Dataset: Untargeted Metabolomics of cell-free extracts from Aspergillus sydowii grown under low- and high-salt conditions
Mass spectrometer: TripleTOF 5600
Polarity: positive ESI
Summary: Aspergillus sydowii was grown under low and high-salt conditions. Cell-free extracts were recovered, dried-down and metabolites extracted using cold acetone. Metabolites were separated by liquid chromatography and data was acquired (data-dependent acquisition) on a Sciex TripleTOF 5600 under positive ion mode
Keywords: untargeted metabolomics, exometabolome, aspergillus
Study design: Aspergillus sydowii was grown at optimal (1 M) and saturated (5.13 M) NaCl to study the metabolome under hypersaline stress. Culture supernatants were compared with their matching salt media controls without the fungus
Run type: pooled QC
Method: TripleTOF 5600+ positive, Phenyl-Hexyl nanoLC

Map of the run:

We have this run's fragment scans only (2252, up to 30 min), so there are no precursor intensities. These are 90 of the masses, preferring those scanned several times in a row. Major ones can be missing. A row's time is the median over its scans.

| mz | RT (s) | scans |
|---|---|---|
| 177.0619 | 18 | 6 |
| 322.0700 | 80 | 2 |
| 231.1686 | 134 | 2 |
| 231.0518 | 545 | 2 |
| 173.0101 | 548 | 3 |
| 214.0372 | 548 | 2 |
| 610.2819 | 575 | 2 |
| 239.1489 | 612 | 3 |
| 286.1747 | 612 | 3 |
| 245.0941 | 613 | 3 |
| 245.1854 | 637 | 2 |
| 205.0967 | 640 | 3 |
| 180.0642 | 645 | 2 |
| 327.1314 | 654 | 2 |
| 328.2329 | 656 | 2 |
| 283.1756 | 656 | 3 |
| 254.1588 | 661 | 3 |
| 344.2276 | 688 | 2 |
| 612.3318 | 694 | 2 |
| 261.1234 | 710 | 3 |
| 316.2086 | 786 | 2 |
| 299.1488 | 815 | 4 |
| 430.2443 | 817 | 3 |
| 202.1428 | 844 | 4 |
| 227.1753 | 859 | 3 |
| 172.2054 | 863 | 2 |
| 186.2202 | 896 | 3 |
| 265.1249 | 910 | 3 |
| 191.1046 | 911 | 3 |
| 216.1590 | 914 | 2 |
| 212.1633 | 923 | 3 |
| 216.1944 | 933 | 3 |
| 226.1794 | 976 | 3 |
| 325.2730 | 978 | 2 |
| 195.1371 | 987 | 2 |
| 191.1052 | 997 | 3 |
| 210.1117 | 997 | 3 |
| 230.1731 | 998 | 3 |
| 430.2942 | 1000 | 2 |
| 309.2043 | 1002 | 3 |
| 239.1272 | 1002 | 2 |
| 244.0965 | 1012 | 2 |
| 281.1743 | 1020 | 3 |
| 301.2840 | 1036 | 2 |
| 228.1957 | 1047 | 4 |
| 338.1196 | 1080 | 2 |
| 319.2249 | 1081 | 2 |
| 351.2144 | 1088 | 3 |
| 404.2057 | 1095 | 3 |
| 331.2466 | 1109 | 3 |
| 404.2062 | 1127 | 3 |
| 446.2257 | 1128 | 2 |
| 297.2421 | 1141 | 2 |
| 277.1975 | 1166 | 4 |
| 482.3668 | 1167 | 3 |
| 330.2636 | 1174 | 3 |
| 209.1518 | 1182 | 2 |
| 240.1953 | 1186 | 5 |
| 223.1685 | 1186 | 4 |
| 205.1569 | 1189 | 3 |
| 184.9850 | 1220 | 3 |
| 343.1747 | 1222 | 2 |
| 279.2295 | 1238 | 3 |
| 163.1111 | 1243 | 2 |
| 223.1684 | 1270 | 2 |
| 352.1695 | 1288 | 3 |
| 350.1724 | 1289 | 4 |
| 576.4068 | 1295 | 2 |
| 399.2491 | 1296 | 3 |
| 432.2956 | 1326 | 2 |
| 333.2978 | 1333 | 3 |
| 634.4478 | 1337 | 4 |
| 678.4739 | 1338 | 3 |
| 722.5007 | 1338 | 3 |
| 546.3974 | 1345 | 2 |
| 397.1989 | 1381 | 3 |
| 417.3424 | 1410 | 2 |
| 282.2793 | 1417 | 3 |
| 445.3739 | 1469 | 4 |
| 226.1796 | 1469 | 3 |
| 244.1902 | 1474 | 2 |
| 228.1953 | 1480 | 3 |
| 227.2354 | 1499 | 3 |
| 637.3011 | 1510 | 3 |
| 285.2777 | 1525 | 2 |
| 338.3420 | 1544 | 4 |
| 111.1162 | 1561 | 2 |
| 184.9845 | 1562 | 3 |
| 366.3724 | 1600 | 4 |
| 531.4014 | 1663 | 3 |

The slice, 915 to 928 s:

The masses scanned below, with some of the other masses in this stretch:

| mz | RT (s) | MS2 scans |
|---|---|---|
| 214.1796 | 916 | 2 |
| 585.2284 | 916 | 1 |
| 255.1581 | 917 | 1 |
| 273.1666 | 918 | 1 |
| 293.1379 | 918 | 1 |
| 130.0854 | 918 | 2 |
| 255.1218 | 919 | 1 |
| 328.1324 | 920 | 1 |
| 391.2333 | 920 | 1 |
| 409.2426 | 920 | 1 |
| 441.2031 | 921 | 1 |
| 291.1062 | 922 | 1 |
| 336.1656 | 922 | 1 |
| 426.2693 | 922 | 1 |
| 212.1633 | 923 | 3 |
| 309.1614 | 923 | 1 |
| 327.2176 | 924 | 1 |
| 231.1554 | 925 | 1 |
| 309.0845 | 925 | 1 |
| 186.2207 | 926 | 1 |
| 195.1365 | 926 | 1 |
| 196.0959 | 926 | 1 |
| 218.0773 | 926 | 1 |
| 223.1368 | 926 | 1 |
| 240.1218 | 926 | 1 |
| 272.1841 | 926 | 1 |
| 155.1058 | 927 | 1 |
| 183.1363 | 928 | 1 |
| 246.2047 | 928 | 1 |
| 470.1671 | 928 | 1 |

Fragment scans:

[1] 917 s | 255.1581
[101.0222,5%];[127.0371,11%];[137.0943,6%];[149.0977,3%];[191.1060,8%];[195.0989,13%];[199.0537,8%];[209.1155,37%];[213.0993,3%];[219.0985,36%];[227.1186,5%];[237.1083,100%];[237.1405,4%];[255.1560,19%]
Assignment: The ion is C14H23O4+. A better scan would help confirm this. Some main peaks are unassigned, so the spectrum may be mixed.

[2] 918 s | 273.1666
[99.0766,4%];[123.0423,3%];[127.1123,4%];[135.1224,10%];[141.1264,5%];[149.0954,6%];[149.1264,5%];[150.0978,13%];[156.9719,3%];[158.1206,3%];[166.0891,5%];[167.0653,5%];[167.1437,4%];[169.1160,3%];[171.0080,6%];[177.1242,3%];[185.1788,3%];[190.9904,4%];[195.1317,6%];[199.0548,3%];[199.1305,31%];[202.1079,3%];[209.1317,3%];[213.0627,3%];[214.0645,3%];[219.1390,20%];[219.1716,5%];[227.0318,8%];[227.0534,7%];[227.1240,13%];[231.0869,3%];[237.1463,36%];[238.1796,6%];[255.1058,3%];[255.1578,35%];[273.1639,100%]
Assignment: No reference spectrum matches. No confident formula. Losses from the precursor: H2O to 255.1578, 2 H2O to 237.1463, C2H6O to 227.1240, C5H8O4 to 141.1264.

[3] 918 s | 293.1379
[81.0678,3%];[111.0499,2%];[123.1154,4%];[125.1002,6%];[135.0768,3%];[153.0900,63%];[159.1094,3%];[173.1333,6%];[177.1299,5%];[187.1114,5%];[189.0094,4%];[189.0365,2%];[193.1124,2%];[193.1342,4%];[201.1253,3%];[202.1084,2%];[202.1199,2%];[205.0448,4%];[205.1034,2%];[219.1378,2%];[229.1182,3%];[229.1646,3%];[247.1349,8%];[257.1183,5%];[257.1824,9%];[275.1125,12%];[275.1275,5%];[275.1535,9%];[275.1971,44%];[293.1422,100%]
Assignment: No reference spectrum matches. No confident formula. Losses from the precursor: CH2O2 to 247.1349. Fragments with one fitting formula: 173.1333 C13H17+.

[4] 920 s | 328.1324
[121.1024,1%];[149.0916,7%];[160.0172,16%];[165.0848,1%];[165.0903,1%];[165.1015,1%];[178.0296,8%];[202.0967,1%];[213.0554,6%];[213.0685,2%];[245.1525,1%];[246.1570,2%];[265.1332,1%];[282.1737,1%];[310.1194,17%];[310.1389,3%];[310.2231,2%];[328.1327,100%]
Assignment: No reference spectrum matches. Ranked ion formulas (unconfirmed): C14H22N3O4S+ 0.26.

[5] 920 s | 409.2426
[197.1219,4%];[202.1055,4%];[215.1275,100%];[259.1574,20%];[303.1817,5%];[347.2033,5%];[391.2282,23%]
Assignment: The ion is C19H37O9+. Another ion of the same compound would help confirm this.
Peak assignments:
  303.1817 C15H27O6+
  215.1275 C11H19O4+

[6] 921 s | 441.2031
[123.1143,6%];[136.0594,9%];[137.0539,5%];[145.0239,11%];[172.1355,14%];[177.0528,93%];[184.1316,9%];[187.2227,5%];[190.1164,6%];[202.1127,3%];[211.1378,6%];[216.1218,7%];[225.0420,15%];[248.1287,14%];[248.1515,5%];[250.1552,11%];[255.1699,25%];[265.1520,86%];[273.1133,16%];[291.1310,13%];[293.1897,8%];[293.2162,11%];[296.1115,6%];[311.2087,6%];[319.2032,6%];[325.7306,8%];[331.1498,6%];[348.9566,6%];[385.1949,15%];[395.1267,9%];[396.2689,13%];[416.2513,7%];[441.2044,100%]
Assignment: Tentative composition C24H29N2O6+.

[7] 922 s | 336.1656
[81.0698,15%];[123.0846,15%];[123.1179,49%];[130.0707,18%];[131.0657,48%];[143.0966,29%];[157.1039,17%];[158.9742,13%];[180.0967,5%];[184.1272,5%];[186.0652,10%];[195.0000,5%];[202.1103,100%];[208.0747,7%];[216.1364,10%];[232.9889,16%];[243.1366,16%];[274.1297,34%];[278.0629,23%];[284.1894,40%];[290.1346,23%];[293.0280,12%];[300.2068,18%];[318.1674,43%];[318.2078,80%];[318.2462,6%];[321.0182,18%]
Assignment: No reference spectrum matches. No confident formula. Fragments with one fitting formula: 123.1179 C9H15+, 81.0698 C6H9+.

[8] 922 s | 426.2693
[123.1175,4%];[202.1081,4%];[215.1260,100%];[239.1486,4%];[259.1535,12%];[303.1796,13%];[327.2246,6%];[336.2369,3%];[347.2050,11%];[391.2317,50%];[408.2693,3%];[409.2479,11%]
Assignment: Likely formula C19H36O9 ([M+NH4]+, ion C19H40NO9+).
Peak assignments:
  391.2317 C19H35O8+
  347.2050 C17H31O7+
  215.1260 C11H19O4+
  202.1081 C9H16NO4+
Candidates for C19H36O9 [M+NH4]+, with the chance of each:
  O=C(O)CCCCCCCC(=O)OCCOCCOCCOCCOCCO (in silico) (19%)
  none of these (81%)

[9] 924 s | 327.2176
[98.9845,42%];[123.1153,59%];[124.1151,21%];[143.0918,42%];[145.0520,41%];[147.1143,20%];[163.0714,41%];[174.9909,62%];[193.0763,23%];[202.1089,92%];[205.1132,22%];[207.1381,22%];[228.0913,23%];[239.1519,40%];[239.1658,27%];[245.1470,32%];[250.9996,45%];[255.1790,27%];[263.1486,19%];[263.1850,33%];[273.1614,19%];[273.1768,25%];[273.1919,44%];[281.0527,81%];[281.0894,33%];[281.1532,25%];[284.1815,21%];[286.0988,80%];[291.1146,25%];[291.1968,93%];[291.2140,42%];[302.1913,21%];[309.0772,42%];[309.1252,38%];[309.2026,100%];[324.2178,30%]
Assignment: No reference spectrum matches. No confident formula. Losses from the precursor: 2 H2O to 291.1968. Fragments with one fitting formula: 143.0918 C5H11N4O+.

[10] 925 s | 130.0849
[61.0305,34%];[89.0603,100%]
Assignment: The ion is C6H12NO2+.
Peak assignments:
  89.0603 C4H9O2+

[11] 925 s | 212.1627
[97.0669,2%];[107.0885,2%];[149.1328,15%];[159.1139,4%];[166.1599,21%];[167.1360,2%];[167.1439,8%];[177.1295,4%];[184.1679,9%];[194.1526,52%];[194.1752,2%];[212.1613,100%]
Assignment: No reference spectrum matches. Ranked ion formulas (unconfirmed): C12H22NO2+ 0.90. The first would be C12H21NO2 as [M+H]+. Under C12H22NO2+: assigned product ions: 194.1526 C12H20NO+, 167.1439 C11H19O+, 166.1599 C11H20N+, 149.1328 C11H17+. Losses from the precursor: H2O to 194.1526, CO to 184.1679.

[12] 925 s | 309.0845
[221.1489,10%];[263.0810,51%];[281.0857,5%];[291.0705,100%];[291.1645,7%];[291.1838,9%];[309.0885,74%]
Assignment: Tentative composition C17H13N2O4+. A better scan would help confirm this.

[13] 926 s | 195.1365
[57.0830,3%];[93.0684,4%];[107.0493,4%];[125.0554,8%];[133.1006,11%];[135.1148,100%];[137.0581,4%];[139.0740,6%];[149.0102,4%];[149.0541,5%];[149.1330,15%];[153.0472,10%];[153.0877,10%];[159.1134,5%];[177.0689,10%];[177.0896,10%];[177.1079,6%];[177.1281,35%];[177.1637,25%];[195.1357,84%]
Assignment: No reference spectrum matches. No confident formula. Losses from the precursor: C2H4O2 to 135.1148. Fragments with one fitting formula: 149.1330 C11H17+.

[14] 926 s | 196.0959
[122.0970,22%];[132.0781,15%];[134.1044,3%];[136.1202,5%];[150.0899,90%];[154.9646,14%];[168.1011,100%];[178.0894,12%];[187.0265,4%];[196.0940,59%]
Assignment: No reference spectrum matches. No confident formula. Losses from the precursor: CO to 168.1011, CH2O2 to 150.0899, C2H2O3 to 122.0970. Fragments with one fitting formula: 122.0970 C8H12N+.

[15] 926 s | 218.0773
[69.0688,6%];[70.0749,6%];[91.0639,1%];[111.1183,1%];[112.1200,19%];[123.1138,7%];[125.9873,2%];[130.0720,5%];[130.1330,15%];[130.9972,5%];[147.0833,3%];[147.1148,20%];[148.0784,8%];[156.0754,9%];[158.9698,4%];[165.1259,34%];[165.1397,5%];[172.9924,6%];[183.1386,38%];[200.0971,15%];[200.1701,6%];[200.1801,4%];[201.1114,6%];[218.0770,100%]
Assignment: The ion is C10H13NNaO3+. Another ion of the same compound would help confirm this.

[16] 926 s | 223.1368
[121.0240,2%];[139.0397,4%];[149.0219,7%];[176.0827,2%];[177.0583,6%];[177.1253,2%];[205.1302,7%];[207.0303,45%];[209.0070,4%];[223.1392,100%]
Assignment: Reads as siloxane background ion.

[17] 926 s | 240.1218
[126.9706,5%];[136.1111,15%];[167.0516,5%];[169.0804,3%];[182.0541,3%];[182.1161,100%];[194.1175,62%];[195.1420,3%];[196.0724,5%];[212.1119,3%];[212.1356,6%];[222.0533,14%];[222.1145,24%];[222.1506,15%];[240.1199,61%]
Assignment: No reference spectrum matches. Ranked ion formulas (unconfirmed): C12H18NO4+ 0.97. The first would be C12H17NO4 as [M+H]+. Under C12H18NO4+: fragments: 194.1175 C11H16NO2+, 182.1161 C10H16NO2+, 136.1111 C9H14N+. Losses from the precursor: CH2O2 to 194.1175.

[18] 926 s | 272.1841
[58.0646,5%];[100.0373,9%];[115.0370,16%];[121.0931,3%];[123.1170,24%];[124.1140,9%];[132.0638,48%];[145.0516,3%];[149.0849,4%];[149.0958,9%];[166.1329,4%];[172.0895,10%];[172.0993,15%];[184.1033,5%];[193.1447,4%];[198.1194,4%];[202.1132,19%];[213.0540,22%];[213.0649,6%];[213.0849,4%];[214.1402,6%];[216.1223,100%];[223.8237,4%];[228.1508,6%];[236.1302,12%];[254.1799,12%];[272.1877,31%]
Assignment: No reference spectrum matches. No confident formula. Losses from the precursor: C4H8 to 216.1223. Fragments with one fitting formula: 123.1170 C9H15+, 58.0646 C3H8N+.

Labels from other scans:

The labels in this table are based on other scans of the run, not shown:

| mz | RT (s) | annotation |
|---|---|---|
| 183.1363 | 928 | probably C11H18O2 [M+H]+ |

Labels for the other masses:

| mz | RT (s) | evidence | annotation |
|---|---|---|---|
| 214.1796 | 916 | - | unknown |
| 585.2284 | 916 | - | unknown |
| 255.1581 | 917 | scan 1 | probably C14H23O4+ (the spectrum may be mixed) |
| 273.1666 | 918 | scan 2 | unknown |
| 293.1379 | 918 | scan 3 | unknown |
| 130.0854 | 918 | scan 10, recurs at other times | C6H12NO2+ (perhaps background, or a peak's tail) |
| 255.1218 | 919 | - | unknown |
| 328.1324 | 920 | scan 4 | unknown |
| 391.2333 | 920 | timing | probably [M+H-H2O]+ of the molecule that gives 426.2693 (C19H36O9), in a PEG-type series, so probably a contaminant |
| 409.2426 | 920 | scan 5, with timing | probably [M+H]+ of the molecule that gives 426.2693 (C19H36O9), in a PEG-type series, so probably a contaminant |
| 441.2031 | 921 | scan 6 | tentatively C24H29N2O6+ |
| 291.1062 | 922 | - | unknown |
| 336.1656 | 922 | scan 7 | unknown |
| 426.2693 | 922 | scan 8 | probably C19H36O9 [M+NH4]+, in a PEG-type series, so probably a contaminant |
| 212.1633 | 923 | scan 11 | unknown |
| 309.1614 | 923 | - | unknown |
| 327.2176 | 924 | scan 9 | unknown |
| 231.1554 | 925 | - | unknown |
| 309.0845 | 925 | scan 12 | tentatively C17H13N2O4+ |
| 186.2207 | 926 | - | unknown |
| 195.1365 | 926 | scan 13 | unknown |
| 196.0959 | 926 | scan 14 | unknown |
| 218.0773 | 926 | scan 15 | probably C10H13NNaO3+ |
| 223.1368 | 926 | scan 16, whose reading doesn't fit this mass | unknown |
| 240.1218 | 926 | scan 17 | unknown |
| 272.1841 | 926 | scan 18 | unknown |
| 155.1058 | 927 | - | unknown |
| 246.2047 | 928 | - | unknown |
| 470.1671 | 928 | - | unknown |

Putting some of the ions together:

- At 922 s, 3 masses probably come from one molecule, C19H36O9, in a PEG-type series, so probably a contaminant: 426.2693 [M+NH4]+, 409.2426 [M+H]+ and 391.2333 [M+H-H2O]+.